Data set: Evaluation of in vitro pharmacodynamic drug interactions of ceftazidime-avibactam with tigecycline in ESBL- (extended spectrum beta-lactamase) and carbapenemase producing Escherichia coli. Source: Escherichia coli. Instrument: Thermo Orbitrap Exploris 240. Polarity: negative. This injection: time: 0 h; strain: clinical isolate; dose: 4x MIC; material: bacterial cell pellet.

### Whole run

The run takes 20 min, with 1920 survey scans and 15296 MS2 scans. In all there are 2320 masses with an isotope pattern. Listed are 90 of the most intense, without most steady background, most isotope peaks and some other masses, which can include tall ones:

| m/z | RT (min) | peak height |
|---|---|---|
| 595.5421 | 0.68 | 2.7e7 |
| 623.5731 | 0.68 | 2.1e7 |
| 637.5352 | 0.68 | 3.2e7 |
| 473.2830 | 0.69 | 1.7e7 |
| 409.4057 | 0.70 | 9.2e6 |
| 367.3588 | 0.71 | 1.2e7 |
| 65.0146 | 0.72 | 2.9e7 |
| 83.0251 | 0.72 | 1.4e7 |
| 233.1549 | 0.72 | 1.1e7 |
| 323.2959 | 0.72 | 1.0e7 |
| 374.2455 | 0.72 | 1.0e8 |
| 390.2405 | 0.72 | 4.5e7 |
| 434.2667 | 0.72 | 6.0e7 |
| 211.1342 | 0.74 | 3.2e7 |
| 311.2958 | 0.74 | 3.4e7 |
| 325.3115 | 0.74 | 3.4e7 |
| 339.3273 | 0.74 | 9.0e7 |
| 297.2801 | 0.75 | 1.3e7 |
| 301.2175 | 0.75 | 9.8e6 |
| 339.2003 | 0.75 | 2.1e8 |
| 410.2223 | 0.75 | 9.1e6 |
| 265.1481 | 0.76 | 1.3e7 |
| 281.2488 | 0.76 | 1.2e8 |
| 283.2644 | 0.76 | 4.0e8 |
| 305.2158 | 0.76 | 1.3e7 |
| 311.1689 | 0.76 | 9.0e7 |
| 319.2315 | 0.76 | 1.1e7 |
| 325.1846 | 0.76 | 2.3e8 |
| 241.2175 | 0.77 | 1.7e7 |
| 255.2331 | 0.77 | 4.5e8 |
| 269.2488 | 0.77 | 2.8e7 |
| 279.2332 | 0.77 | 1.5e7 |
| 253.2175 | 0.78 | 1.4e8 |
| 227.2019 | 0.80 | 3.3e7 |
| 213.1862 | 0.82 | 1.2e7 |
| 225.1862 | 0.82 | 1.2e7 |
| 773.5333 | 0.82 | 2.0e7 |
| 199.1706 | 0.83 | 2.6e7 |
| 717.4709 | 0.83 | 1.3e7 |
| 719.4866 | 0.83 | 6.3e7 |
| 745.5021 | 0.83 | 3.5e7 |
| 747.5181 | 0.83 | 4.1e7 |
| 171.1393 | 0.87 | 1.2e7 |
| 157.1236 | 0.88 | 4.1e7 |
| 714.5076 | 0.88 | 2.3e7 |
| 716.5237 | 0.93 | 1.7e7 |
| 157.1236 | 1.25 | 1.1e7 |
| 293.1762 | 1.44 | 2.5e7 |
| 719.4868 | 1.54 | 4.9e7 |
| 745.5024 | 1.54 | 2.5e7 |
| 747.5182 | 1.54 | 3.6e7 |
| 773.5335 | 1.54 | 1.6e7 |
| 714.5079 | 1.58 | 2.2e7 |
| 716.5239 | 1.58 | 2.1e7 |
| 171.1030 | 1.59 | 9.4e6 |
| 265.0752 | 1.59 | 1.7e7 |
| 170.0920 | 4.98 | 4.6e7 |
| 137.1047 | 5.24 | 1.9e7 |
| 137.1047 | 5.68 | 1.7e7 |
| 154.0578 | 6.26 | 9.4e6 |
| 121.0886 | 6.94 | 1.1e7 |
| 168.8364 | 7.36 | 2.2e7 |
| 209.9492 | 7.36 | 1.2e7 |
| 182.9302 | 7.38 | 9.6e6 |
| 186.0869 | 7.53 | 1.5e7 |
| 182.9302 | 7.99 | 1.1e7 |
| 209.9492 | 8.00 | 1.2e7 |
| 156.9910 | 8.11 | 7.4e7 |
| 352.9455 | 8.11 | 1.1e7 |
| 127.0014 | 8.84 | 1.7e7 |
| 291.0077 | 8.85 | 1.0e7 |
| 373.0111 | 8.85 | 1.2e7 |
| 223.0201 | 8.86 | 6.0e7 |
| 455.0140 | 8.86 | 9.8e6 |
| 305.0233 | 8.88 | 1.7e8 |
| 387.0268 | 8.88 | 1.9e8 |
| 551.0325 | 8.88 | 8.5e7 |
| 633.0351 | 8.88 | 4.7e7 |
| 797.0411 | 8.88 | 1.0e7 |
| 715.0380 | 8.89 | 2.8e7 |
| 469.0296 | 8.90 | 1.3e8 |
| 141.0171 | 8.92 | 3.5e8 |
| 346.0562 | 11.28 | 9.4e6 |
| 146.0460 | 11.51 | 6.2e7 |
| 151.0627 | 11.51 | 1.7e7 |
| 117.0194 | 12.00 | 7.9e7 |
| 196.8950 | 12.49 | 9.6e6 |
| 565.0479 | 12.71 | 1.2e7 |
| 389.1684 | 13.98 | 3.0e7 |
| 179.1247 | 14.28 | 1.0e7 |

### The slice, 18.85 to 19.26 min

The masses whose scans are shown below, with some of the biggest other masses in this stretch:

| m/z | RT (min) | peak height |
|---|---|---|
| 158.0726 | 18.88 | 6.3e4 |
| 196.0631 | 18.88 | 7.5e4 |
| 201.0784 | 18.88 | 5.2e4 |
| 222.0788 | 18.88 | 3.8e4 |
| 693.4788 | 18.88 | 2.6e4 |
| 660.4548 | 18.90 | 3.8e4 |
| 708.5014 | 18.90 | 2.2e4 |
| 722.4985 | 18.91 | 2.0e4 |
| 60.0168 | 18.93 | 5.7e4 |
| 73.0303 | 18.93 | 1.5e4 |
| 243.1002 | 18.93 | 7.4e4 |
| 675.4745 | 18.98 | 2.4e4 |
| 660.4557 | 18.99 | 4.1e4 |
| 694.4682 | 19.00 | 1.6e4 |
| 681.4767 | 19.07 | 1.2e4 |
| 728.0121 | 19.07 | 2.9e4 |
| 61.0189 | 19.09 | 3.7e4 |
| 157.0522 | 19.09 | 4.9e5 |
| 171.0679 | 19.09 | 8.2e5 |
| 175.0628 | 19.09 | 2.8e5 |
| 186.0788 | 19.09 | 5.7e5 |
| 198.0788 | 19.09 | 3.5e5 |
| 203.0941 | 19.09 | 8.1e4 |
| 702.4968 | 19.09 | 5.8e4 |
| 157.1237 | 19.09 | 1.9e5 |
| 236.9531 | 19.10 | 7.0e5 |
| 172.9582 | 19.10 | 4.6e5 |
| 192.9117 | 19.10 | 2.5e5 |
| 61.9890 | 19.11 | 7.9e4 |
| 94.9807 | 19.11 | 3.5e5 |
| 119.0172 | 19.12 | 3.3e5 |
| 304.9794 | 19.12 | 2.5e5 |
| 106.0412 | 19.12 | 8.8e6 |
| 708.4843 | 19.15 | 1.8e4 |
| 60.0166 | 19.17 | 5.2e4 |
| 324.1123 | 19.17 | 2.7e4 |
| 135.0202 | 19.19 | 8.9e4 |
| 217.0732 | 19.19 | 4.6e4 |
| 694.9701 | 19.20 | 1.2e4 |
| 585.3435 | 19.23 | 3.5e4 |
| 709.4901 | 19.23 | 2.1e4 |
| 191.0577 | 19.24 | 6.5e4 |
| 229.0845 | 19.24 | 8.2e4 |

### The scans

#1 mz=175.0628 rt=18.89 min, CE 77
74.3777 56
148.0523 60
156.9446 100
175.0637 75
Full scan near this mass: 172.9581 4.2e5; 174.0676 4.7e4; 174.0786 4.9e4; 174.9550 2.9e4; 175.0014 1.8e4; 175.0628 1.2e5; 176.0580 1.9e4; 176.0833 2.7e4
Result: Tentative composition C8H7N4O-. This scan alone may not settle the call. Some main peaks are unassigned, so the spectrum may be mixed.

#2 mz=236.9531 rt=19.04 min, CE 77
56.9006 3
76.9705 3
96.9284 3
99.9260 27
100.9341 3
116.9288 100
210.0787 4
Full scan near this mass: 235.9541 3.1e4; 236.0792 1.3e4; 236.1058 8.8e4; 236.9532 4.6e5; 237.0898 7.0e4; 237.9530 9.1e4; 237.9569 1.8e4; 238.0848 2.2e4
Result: Likely inorganic or metal-containing ion. This scan alone may not settle the call.

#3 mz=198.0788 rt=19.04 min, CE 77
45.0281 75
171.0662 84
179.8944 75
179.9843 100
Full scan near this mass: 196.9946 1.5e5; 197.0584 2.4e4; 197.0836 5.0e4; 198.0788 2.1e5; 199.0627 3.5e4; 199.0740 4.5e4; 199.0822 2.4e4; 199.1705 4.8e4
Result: Composition C10H8N5-; not identified further. This scan alone may not settle the call. Some main peaks are unassigned, so the spectrum may be mixed.

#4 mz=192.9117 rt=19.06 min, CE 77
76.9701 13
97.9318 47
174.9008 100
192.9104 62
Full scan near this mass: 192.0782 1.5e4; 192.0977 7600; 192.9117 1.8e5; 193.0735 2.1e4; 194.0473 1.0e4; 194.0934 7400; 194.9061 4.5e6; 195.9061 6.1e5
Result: Likely inorganic or metal-containing ion. This scan alone may not settle the call.

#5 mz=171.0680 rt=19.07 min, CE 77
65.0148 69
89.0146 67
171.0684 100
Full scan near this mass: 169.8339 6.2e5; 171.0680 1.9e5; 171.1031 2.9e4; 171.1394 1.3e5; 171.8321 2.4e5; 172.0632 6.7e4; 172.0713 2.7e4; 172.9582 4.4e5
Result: Likely formula C9H8N4 ([M-H]-, ion C9H7N4-).
Fragment ions:
171.0684 C9H7N4- precursor
65.0148 C3HN2- (C6H6N2 lost)

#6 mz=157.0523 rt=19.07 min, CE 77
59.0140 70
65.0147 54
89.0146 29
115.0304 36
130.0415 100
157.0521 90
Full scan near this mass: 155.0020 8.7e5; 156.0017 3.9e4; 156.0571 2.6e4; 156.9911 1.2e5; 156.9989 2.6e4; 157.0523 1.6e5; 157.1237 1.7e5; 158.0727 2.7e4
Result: Likely formula C8H6N4 ([M-H]-, ion C8H5N4-).
Ranked candidates for C8H6N4 [M-H]-:
[3-(cyanoamino)phenyl]cyanamide, N#CNc1cccc(NC#N)c1 (0.03)
[2-(cyanoamino)phenyl]cyanamide, N#CNc1ccccc1NC#N (0.03)
quinoxaline-2,3-diimine, N=C1N=c2ccccc2=NC1=N (0.03)
[4-(cyanoamino)phenyl]cyanamide, N#CNc1ccc(NC#N)cc1 (0.03)
none of these (0.88)
Fragment ions:
157.0521 C8H5N4- precursor
130.0415 C7H4N3- (HCN lost)
65.0147 C3HN2- (C5H4N2 lost)

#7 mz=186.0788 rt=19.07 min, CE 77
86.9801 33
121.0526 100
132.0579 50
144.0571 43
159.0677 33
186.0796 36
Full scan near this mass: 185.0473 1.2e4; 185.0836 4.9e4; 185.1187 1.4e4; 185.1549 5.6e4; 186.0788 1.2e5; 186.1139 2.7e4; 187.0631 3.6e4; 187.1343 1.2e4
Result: Likely formula C9H9N5 ([M-H]-, ion C9H8N5-).
Fragment ions:
186.0796 C9H8N5- precursor
159.0677 C8H7N4- (HCN lost)
144.0571 C8H6N3- (CH2N2 lost)
121.0526 C5H5N4- (C4H3N lost)

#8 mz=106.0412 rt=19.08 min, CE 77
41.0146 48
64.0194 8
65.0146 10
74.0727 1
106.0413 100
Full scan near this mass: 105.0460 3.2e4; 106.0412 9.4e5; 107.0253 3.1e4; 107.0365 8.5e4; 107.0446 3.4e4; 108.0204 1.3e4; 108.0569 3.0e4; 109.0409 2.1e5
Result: Likely formula C5H5N3 ([M-H]-, ion C5H4N3-).
Ranked candidates for C5H5N3 [M-H]-:
5-ethynyl-1H-imidazol-2-amine, C#Cc1cnc(N)[nH]1 (0.10)
CC(CC#N)=NC#N (in silico) (0.04)
none of these (0.86)
Fragment ions:
106.0413 C5H4N3- precursor
65.0146 C3HN2- (C2H3N lost)
64.0194 C4H2N- (CH2N2 lost)

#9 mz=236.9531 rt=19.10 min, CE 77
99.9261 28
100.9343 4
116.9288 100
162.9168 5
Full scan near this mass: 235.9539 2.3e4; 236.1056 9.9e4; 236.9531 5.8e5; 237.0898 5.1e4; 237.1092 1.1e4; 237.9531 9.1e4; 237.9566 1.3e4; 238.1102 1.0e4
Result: Likely metal adduct ion.

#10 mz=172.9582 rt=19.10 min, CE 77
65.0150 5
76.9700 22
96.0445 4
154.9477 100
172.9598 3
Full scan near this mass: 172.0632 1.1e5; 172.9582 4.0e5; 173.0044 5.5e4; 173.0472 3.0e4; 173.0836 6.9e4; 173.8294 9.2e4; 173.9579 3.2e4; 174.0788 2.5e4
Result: Tentative composition C2H5O5S2-. This scan alone may not settle the call.
Fragment ions:
172.9598 C2H5O5S2- precursor
154.9477 C2H3O4S2- (H2O lost)
76.9700 CHO2S- (CH4O3S lost)

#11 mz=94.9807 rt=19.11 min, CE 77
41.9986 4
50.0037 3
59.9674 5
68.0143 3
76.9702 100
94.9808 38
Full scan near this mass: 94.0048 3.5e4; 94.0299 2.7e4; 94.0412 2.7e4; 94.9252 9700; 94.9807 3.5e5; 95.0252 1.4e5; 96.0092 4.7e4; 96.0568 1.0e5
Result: Likely formula CH4O3S ([M-H]-, ion CH3O3S-). This scan alone may not settle the call.
Ranked candidates for CH4O3S [M-H]-:
Methanesulfonic acid, CS(=O)(=O)O (0.29)
C=S(=O)(O)O (0.04)
none of these (0.67)
Fragment ions:
94.9808 CH3O3S- precursor
76.9702 CHO2S- (H2O lost)

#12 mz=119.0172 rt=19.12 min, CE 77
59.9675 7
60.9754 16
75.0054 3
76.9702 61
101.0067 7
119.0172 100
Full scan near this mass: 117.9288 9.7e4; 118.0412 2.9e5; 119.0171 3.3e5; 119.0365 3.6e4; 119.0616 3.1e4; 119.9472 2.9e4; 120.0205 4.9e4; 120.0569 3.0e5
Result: Tentative composition C4H7O2S-.
Fragment ions:
119.0172 C4H7O2S- precursor
101.0067 C4H5OS- (H2O lost)
76.9702 CHO2S- (C3H6 lost)
60.9754 CHOS- (C3H6O lost)

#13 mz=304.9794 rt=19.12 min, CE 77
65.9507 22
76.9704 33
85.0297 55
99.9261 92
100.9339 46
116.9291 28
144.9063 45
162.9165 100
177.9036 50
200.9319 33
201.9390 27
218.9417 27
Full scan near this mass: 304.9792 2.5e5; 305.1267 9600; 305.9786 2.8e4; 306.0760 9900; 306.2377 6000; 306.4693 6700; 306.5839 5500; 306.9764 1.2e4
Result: Likely inorganic or metal-containing ion.

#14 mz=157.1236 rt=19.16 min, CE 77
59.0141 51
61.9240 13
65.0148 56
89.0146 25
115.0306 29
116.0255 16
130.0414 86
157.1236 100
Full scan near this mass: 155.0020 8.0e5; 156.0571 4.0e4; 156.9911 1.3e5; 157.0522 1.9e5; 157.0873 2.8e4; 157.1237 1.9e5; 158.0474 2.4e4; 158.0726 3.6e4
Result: Likely formula C9H18O2 ([M-H]-, ion C9H17O2-). Some main peaks are unassigned, so the spectrum may be mixed. The spectrum may be mixed.

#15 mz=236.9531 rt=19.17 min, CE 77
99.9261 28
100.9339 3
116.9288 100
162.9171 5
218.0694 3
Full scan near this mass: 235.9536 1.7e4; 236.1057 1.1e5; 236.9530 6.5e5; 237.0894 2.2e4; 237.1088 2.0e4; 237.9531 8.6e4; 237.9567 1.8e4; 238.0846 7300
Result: Likely metal adduct ion.

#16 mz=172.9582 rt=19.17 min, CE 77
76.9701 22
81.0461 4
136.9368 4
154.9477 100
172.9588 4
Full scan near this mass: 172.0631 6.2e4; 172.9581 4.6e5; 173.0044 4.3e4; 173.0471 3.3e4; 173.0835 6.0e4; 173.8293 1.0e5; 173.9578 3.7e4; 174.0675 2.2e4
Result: Tentative composition C2H5O5S2-. This scan alone may not settle the call.
Fragment ions:
172.9588 C2H5O5S2- precursor
154.9477 C2H3O4S2- (H2O lost)
76.9701 CHO2S- (CH4O3S lost)

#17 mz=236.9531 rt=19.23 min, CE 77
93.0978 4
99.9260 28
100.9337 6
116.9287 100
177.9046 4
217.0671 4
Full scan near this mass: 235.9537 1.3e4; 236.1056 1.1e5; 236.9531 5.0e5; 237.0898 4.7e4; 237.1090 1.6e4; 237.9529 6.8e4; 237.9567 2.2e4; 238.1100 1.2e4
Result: Likely inorganic or metal-containing ion. This scan alone may not settle the call.

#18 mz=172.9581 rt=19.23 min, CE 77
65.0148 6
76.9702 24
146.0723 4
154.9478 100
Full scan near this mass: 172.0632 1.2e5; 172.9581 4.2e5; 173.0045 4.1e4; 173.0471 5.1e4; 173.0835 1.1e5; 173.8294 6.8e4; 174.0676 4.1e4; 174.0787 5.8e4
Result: Tentative composition C2H5O5S2-. This scan alone may not settle the call.
Fragment ions:
154.9478 C2H3O4S2- (H2O lost)
76.9702 CHO2S- (CH4O3S lost)

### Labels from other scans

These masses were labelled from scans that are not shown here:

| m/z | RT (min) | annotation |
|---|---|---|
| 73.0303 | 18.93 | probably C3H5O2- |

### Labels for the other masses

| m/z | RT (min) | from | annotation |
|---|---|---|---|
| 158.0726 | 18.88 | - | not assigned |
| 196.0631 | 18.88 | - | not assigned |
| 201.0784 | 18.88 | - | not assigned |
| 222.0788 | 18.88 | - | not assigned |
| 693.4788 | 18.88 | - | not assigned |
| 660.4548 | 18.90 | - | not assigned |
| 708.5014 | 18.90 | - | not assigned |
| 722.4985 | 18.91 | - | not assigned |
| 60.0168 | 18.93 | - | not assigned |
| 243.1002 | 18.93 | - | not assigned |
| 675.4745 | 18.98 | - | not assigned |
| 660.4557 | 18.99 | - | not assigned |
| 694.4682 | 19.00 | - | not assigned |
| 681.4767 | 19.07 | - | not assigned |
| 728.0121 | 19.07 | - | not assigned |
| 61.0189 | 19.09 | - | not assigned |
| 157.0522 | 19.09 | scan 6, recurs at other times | probably C8H6N4 [M-H]- (perhaps background, or a peak's tail) |
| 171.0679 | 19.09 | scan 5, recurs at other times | probably C9H8N4 [M-H]- (perhaps background, or a peak's tail) |
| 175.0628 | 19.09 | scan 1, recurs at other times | tentatively C8H7N4O- (the spectrum may be mixed) (perhaps background, or a peak's tail) |
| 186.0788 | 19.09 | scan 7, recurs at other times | probably C9H9N5 [M-H]- (perhaps background, or a peak's tail) |
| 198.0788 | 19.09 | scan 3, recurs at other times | probably C10H8N5- (the spectrum may be mixed) (perhaps background, or a peak's tail) |
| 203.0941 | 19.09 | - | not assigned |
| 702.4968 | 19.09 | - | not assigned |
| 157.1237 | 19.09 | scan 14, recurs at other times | probably C9H18O2 [M-H]- (the spectrum may be mixed) (perhaps background, or a peak's tail) |
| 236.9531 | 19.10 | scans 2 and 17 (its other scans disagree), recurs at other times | probably an inorganic or metal-containing ion (perhaps background, or a peak's tail) |
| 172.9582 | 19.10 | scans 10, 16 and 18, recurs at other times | tentatively C2H5O5S2- (perhaps background, or a peak's tail) |
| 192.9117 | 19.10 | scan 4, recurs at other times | probably an inorganic or metal-containing ion (perhaps background, or a peak's tail) |
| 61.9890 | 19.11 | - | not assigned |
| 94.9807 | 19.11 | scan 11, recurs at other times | probably CH4O3S [M-H]- (perhaps background, or a peak's tail) |
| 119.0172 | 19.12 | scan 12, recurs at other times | tentatively C4H7O2S- (perhaps background, or a peak's tail) |
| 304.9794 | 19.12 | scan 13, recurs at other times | probably an inorganic or metal-containing ion (perhaps background, or a peak's tail) |
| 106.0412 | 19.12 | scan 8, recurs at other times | probably C5H5N3 [M-H]- (perhaps background, or a peak's tail) |
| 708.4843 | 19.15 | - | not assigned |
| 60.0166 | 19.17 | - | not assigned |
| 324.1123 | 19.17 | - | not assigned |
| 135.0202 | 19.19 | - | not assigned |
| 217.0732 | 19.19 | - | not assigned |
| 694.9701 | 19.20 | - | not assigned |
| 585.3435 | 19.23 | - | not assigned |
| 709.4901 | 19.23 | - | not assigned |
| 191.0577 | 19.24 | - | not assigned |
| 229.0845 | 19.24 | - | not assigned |